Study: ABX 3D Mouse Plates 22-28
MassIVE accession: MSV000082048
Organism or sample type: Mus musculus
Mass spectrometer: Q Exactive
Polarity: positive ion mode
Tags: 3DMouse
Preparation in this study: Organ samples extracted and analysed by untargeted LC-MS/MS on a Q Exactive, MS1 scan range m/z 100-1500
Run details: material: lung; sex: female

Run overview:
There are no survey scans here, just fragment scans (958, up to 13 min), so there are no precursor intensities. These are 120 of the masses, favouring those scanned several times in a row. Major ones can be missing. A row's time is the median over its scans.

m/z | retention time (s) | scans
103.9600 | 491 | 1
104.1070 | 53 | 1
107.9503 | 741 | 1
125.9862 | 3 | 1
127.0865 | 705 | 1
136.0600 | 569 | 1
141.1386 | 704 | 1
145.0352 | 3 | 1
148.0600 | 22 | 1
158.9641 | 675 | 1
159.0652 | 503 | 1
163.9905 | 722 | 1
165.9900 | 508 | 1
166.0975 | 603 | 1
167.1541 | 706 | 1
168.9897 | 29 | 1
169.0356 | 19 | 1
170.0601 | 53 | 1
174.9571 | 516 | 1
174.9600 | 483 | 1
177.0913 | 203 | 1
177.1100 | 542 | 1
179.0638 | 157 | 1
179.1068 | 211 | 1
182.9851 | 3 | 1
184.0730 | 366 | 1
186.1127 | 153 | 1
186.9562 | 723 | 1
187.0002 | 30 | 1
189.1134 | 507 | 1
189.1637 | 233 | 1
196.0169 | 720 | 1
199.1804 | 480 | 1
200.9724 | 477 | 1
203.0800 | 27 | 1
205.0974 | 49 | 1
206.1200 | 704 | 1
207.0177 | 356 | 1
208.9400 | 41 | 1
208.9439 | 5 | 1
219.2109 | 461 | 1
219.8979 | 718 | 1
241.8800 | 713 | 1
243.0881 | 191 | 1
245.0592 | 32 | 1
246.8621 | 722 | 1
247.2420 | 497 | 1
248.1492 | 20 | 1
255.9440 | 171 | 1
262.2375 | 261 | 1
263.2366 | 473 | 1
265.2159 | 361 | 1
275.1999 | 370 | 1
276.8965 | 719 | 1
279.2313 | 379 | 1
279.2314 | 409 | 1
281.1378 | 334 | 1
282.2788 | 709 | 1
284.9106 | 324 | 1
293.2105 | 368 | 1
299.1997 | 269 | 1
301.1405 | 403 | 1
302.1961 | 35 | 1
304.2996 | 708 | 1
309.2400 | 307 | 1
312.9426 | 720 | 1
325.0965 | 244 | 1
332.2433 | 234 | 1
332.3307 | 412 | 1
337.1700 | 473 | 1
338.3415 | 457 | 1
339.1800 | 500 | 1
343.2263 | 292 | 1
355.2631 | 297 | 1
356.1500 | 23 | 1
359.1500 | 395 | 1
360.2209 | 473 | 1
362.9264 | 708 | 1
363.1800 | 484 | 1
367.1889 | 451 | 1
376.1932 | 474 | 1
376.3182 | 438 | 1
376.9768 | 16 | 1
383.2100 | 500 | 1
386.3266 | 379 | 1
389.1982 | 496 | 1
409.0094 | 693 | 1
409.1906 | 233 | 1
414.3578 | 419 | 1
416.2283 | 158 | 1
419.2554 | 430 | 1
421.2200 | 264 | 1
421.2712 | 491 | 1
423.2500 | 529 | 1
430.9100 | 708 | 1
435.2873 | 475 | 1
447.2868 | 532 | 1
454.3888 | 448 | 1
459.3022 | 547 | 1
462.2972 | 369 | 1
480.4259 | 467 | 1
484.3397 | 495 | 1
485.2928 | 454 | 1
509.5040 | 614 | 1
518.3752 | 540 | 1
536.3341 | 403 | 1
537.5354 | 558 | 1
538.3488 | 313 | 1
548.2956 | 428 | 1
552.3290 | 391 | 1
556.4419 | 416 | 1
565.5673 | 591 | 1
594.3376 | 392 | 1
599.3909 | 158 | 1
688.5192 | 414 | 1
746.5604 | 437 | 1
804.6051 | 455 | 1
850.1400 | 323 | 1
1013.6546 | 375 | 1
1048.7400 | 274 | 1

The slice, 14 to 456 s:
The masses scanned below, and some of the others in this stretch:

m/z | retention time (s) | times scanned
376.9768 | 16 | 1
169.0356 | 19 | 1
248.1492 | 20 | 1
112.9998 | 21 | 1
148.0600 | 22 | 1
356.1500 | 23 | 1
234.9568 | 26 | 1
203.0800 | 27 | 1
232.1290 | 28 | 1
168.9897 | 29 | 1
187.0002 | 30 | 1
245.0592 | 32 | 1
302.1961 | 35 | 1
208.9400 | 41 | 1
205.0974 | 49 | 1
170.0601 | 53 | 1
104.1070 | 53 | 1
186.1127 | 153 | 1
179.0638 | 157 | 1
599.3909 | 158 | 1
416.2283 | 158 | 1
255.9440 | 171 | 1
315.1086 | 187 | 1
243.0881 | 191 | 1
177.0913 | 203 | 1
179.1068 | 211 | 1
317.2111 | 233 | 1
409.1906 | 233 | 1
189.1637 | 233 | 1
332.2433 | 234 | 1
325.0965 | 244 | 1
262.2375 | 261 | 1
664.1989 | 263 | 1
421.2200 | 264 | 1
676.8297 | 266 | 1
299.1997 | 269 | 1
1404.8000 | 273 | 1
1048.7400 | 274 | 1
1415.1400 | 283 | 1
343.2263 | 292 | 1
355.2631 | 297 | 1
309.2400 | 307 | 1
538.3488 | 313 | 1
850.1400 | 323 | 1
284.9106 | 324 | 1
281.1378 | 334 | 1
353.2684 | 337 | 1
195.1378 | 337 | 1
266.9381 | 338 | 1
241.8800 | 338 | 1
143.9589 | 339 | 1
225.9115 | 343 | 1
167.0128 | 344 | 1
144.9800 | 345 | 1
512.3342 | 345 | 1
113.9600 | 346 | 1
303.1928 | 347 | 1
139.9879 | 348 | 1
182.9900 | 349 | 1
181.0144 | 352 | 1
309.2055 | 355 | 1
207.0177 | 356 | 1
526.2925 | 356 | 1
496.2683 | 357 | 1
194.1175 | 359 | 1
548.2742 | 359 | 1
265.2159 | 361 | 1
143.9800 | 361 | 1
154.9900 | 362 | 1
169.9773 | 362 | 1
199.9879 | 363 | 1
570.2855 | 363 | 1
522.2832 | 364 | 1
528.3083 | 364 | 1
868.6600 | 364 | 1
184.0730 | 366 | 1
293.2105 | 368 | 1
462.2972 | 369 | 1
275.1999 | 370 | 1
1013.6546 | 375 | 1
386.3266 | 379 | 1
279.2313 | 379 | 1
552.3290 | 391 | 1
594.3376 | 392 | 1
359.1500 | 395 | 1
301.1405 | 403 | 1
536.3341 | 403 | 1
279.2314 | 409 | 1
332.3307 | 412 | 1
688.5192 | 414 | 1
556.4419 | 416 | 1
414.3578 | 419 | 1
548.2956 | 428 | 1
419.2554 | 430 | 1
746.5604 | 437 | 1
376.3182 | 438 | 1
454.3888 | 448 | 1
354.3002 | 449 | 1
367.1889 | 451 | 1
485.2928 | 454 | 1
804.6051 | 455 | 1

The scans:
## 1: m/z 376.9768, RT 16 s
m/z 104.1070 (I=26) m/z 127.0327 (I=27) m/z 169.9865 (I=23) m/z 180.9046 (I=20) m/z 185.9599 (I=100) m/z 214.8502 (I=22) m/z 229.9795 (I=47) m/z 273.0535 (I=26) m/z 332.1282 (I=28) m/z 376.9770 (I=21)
Likely inorganic or metal-containing ion.

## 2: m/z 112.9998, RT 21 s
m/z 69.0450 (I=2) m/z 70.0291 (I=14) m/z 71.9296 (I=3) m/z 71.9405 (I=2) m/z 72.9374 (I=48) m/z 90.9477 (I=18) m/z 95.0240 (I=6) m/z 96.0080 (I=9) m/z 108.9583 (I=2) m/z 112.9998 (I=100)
Ion CH6O4P+, likely [M+H]+ of CH5O4P; structure open.

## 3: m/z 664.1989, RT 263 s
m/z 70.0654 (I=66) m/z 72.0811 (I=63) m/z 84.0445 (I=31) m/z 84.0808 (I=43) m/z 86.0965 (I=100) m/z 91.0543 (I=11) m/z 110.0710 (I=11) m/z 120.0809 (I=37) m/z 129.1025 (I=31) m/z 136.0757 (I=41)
By mass alone: 136.0757 C8H10NO+, 86.0965 C5H12N+, 84.0808 C5H10N+, 72.0811 C4H10N+, 70.0654 C4H8N+. Commonly read as 136.0757 (tyrosine immonium), 86.0965 (leucine or isoleucine immonium), 84.0808 (lysine or pipecolate immonium), though other structures fit.

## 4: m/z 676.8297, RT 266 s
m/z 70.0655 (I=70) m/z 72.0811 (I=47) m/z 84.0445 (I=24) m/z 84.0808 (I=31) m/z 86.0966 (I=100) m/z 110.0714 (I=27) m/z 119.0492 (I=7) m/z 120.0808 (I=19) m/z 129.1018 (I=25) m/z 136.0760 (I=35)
By mass alone: 136.0760 C8H10NO+, 86.0966 C5H12N+, 84.0808 C5H10N+, 72.0811 C4H10N+, 70.0655 C4H8N+. Commonly read as 136.0760 (tyrosine immonium), 86.0966 (leucine or isoleucine immonium), 84.0808 (lysine or pipecolate immonium), though other structures fit.

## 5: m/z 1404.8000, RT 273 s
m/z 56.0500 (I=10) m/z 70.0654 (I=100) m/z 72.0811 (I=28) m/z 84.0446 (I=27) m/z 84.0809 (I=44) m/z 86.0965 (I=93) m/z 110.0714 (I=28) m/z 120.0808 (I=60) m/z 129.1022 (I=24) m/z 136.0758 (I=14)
By mass alone: 120.0808 C8H10N+, 110.0714 C5H8N3+, 86.0965 C5H12N+, 84.0809 C5H10N+, 70.0654 C4H8N+. Commonly read as 120.0808 (phenylalanine immonium), 110.0714 (histidine immonium), 86.0965 (leucine or isoleucine immonium), though other structures fit.

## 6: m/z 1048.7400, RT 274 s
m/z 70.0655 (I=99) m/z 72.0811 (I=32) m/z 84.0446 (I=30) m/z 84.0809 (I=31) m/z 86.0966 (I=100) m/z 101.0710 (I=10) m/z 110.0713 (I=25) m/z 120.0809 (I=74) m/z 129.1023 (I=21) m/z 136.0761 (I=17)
By mass alone: 120.0809 C8H10N+, 86.0966 C5H12N+, 84.0809 C5H10N+, 72.0811 C4H10N+, 70.0655 C4H8N+. Commonly read as 120.0809 (phenylalanine immonium), 86.0966 (leucine or isoleucine immonium), 84.0809 (lysine or pipecolate immonium), though other structures fit.

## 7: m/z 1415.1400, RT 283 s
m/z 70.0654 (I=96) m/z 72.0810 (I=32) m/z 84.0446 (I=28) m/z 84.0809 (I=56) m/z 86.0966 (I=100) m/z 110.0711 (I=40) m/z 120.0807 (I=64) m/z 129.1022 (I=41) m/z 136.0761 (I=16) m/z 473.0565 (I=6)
By mass alone: 129.1022 C6H13N2O+, 120.0807 C8H10N+, 86.0966 C5H12N+, 84.0809 C5H10N+, 70.0654 C4H8N+. Commonly read as 120.0807 (phenylalanine immonium), 86.0966 (leucine or isoleucine immonium), 84.0809 (lysine or pipecolate immonium), though other structures fit.

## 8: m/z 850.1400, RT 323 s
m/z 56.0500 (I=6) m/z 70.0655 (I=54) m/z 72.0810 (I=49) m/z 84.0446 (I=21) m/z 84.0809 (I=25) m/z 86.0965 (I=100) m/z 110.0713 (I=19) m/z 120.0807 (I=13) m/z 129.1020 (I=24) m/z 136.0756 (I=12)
By mass alone: 129.1020 C6H13N2O+, 86.0965 C5H12N+, 84.0809 C5H10N+, 72.0810 C4H10N+, 70.0655 C4H8N+. Commonly read as 86.0965 (leucine or isoleucine immonium), 84.0809 (lysine or pipecolate immonium), 70.0655 (proline immonium), though other structures fit.

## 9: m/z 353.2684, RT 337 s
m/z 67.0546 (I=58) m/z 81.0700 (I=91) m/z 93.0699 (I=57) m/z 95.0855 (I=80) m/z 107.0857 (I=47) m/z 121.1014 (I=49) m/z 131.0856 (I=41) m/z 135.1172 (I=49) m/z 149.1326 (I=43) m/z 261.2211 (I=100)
Peaks explained: 261.2211 C18H29O+, 95.0855 C7H11+, 81.0700 C6H9+, 67.0546 C5H7+. A weak lead: MG 18:3, C21H36O4, [M+H]+.

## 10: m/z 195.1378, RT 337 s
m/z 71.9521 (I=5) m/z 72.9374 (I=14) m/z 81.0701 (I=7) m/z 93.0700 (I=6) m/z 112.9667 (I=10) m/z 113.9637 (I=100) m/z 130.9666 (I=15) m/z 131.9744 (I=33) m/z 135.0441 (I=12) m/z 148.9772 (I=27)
Assigned product ions: 93.0700 C7H9+, 81.0701 C6H9+. Ion C12H19O2+, likely [M+H]+ of C12H18O2; structure open. Some main peaks are unassigned, so the spectrum may be mixed.

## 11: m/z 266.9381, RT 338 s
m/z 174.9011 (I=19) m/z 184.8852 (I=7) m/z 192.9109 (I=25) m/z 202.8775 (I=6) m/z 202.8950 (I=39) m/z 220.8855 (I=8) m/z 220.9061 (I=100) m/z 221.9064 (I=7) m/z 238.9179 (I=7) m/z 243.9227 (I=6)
Likely inorganic or metal-containing ion.

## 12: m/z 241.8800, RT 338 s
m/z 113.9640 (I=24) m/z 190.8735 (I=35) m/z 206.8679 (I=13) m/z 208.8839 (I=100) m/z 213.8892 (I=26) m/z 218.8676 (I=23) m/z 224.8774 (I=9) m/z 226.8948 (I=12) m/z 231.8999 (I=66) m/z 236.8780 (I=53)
Likely inorganic or metal-containing ion.

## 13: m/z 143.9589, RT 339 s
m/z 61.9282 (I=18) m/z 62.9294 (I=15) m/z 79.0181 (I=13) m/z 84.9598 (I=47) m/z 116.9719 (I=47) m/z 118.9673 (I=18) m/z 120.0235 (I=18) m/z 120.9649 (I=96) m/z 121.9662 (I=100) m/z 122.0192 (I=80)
Likely inorganic or metal-containing ion.

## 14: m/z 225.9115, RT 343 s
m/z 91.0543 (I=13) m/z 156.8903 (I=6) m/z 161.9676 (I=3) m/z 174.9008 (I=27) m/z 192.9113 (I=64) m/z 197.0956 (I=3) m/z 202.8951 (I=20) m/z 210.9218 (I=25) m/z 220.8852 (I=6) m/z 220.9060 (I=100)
Likely inorganic or metal-containing ion.

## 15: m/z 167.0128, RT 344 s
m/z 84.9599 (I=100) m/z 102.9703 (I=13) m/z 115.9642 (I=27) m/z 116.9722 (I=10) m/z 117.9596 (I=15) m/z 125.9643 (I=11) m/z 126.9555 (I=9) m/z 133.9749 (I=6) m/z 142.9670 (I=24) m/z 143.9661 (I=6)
Likely inorganic or metal-containing ion.

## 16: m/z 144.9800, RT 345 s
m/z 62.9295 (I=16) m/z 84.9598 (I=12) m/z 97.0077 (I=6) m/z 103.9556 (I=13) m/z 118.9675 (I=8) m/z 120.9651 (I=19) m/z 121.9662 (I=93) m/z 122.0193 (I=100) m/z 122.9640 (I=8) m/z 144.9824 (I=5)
Likely inorganic or metal-containing ion.

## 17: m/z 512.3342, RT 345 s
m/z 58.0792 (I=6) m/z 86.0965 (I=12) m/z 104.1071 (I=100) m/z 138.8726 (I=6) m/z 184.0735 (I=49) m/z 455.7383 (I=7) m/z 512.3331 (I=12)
Assigned product ions: 184.0735 C5H15NO4P+, 104.1071 C5H14NO+, 86.0965 C5H12N+. A weak lead: LPC 16:0;O, C24H50NO8P, [M+H]+.

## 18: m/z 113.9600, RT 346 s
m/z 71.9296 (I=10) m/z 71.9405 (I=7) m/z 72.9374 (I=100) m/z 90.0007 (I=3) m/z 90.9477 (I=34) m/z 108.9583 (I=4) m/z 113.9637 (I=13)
Likely inorganic or metal-containing ion.

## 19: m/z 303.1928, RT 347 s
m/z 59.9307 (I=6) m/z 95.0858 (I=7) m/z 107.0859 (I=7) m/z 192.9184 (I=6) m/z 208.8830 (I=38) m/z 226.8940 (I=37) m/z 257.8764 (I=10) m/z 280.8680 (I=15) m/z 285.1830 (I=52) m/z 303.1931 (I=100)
Tentative composition C17H28NaO3+. A better scan would help confirm this.

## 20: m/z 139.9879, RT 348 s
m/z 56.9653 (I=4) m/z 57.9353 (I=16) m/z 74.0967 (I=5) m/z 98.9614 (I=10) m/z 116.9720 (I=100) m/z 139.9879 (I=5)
Likely inorganic or metal-containing ion. A better scan would help confirm this.

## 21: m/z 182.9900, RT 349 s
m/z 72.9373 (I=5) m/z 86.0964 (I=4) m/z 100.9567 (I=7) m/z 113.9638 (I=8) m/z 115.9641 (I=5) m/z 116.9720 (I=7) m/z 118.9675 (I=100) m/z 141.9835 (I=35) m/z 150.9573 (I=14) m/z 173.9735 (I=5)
Likely inorganic or metal-containing ion.

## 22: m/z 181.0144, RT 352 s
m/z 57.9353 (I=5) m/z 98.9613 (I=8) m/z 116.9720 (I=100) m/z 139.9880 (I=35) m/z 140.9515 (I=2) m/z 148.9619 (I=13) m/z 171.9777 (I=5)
Likely inorganic or metal-containing ion.

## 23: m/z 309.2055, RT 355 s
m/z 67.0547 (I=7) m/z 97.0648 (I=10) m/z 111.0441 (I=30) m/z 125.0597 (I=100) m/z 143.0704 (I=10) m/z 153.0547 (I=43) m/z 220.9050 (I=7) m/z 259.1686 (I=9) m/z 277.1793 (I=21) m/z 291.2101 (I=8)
Tentative composition C18H29O4+. A better scan would help confirm this.

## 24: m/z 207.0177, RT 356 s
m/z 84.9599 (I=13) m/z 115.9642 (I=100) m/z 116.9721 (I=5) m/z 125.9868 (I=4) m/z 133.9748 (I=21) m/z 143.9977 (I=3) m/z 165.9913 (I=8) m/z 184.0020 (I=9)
Likely inorganic or metal-containing ion.

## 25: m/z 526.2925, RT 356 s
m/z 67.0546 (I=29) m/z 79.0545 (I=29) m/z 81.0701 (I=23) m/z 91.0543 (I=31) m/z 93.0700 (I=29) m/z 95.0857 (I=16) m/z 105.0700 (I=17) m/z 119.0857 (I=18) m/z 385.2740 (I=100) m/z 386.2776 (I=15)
Fragments: 385.2740 C25H37O3+, 93.0700 C7H9+, 91.0543 C7H7+, 81.0701 C6H9+, 79.0545 C6H7+, 67.0546 C5H7+. Level 3: LPE 22:6 | C27H44NO7P | [M+H]+.

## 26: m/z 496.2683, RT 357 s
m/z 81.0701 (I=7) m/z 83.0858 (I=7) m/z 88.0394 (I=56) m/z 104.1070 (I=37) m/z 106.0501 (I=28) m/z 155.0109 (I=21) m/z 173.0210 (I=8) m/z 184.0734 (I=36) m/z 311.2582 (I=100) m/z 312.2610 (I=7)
Fragments: 311.2582 C19H35O3+, 88.0394 C3H6NO2+. A weak lead: LPS 16:1, C22H42NO9P, [M+H]+.

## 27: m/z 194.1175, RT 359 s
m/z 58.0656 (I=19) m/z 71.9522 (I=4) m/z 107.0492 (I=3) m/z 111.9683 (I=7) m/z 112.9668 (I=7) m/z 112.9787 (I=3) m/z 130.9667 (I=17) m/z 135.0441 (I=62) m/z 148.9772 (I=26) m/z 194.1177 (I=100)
Fragments: 135.0441 C8H7O2+, 107.0492 C7H7O+, 58.0656 C3H8N+. Tentatively (4-carboxyphenyl)methyl-trimethylazanium, C[N+](C)(C)Cc1ccc(C(=O)O)cc1 (C11H16NO2, [M]+).
Structure candidates for C11H16NO2 [M]+, most likely first: (4-carboxyphenyl)methyl-trimethylazanium, C[N+](C)(C)Cc1ccc(C(=O)O)cc1 (0.53); something else (0.47)

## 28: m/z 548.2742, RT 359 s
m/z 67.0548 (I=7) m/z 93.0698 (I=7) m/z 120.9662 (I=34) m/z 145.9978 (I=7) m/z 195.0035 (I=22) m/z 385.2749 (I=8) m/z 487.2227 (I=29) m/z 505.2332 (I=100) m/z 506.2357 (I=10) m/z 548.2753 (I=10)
Comes out with scan 25, and together they fit one molecule, C27H44NO7P, as [M+H]+ there and [M+Na]+ here. Fragments: 505.2332 C25H39NaO7P+, 487.2227 C25H37NaO6P+. Probably LPE 22:6, C27H44NO7P, as [M+Na]+.

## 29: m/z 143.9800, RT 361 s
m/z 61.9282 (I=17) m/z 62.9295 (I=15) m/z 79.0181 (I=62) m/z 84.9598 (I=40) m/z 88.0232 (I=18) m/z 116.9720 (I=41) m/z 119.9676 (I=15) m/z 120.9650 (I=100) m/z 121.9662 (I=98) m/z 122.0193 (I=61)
Likely inorganic or metal-containing ion.

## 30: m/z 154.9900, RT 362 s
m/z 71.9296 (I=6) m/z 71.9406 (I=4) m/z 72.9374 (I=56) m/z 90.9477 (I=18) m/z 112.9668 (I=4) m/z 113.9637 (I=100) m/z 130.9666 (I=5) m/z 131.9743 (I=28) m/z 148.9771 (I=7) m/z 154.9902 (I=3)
Likely inorganic or metal-containing ion.

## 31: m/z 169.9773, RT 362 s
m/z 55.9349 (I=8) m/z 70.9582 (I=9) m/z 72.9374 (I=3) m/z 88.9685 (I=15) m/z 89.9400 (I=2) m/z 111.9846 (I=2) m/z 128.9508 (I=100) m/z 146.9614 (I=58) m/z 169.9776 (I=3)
Likely inorganic or metal-containing ion.

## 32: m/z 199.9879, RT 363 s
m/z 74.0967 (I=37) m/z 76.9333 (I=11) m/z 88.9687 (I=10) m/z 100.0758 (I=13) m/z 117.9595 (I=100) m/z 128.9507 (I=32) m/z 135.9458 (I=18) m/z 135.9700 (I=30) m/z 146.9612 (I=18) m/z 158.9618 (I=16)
Likely inorganic or metal-containing ion.

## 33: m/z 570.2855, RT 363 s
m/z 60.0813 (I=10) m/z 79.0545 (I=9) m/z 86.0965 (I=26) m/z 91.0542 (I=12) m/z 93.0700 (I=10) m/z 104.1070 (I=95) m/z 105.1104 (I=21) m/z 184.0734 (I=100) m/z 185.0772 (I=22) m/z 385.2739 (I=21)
Tentative formulas, best first: C35H40NO6+ 0.42. By mass alone: 104.1070 C5H14NO+, 93.0700 C7H9+, 91.0542 C7H7+, 86.0965 C5H12N+, 60.0813 C3H10N+. Commonly read as 104.1070 (choline), though other structures fit.

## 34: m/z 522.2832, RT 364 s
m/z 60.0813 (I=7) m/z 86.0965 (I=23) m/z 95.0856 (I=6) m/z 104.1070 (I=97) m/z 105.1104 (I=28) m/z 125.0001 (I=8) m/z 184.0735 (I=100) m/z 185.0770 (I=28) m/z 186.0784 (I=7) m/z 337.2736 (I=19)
A weak lead: LPS 18:2, C24H44NO9P, [M+H]+.

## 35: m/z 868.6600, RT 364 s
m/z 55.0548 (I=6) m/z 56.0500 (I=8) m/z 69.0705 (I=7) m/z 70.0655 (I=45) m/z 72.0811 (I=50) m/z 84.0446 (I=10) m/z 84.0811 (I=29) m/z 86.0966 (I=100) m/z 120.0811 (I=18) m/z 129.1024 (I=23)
By mass alone: 129.1024 C6H13N2O+, 86.0966 C5H12N+, 84.0811 C5H10N+, 72.0811 C4H10N+, 70.0655 C4H8N+. Commonly read as 84.0811 (lysine or pipecolate immonium), 70.0655 (proline immonium), though other structures fit.

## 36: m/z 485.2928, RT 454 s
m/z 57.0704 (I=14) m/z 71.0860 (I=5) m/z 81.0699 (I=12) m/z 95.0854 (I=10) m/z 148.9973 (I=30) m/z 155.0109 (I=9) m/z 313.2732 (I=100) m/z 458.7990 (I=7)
By mass alone: 95.0854 C7H11+, 81.0699 C6H9+, 71.0860 C5H11+, 57.0704 C4H9+.

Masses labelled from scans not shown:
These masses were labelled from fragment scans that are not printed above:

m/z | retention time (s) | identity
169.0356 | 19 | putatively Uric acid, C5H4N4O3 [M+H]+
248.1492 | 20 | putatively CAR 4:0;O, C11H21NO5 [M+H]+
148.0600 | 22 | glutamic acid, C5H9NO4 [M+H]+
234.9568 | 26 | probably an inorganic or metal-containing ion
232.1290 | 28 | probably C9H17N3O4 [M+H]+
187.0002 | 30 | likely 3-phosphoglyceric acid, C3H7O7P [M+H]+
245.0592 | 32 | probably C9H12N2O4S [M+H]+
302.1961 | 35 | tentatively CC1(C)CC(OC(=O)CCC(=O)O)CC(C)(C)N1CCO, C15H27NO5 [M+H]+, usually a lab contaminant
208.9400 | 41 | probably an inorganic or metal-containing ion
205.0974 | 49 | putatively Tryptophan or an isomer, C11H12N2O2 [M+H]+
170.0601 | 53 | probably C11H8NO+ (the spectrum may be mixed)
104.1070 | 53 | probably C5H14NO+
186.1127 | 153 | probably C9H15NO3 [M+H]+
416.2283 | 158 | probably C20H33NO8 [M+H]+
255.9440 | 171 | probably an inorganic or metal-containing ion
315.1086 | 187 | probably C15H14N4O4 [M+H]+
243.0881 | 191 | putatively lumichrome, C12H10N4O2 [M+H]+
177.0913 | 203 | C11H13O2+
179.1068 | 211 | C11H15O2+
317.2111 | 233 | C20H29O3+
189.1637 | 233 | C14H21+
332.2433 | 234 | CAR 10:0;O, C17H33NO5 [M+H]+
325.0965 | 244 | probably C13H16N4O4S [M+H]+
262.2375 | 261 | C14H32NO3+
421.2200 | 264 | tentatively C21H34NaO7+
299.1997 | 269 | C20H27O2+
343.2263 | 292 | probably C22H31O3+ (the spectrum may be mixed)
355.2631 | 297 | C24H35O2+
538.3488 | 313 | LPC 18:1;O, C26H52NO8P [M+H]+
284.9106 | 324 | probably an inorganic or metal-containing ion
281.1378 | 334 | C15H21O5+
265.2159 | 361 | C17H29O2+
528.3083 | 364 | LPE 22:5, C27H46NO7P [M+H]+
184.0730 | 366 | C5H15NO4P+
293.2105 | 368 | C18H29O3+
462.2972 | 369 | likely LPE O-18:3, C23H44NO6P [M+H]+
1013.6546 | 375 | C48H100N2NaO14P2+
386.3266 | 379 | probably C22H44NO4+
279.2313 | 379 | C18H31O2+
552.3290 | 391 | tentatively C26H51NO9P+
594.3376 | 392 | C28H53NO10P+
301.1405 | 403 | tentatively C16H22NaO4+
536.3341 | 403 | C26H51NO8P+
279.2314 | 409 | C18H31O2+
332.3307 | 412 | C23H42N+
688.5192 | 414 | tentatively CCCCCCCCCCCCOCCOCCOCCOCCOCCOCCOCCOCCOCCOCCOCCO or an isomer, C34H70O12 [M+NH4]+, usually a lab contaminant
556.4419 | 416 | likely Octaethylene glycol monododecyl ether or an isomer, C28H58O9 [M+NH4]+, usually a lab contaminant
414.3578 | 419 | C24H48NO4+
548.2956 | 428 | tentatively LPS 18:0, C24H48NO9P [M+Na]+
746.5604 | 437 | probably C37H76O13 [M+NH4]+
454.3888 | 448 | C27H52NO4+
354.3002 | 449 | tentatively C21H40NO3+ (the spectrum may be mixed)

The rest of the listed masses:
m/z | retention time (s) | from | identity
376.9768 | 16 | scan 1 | probably an inorganic or metal-containing ion
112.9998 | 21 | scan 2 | probably CH5O4P [M+H]+
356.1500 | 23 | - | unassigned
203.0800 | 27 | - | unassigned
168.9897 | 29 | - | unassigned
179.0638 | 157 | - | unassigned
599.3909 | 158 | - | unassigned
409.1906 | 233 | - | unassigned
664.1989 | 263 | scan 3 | unassigned
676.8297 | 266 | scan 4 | unassigned
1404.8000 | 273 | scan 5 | unassigned
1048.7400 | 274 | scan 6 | unassigned
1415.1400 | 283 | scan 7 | unassigned
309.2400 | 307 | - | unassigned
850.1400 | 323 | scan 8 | unassigned
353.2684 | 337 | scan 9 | tentatively MG 18:3, C21H36O4 [M+H]+
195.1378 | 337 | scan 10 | probably C12H18O2 [M+H]+ (the spectrum may be mixed)
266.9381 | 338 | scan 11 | probably an inorganic or metal-containing ion
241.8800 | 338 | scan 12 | probably an inorganic or metal-containing ion
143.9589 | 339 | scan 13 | probably an inorganic or metal-containing ion
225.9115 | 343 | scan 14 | probably an inorganic or metal-containing ion
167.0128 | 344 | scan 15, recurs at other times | probably an inorganic or metal-containing ion (perhaps background, or a peak's tail)
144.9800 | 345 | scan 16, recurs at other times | probably an inorganic or metal-containing ion (perhaps background, or a peak's tail)
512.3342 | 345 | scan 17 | tentatively LPC 16:0;O, C24H50NO8P [M+H]+
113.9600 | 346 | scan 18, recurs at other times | probably an inorganic or metal-containing ion (perhaps background, or a peak's tail)
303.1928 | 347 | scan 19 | tentatively C17H28NaO3+
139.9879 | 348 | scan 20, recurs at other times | probably an inorganic or metal-containing ion (perhaps background, or a peak's tail)
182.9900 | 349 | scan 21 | probably an inorganic or metal-containing ion
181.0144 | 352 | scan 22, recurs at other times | probably an inorganic or metal-containing ion (perhaps background, or a peak's tail)
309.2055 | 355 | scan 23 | tentatively C18H29O4+
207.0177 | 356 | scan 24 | probably an inorganic or metal-containing ion
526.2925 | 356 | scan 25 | LPE 22:6, C27H44NO7P [M+H]+
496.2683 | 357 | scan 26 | tentatively LPS 16:1, C22H42NO9P [M+H]+
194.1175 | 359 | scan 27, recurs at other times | tentatively (4-carboxyphenyl)methyl-trimethylazanium, C11H16NO2 [M]+, usually a lab contaminant (perhaps background, or a peak's tail)
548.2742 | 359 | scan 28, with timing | probably [M+Na]+ of the molecule that gives 526.2925 (LPE 22:6)
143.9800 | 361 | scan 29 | probably an inorganic or metal-containing ion
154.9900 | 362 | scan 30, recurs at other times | probably an inorganic or metal-containing ion (perhaps background, or a peak's tail)
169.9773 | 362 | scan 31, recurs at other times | probably an inorganic or metal-containing ion (perhaps background, or a peak's tail)
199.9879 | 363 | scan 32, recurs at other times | probably an inorganic or metal-containing ion (perhaps background, or a peak's tail)
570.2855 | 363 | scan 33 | unassigned
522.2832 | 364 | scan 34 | tentatively LPS 18:2, C24H44NO9P [M+H]+
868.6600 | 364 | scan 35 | unassigned
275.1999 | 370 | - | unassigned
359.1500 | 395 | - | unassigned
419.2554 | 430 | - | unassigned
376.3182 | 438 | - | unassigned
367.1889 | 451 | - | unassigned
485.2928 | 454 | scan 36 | unassigned
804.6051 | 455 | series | likely an ethoxylated polymer, in a series with steps of C2H4O

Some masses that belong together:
- At 356 s, 2 masses probably come from one molecule, LPE 22:6 (C27H44NO7P): 526.2925 [M+H]+ and 548.2742 [M+Na]+.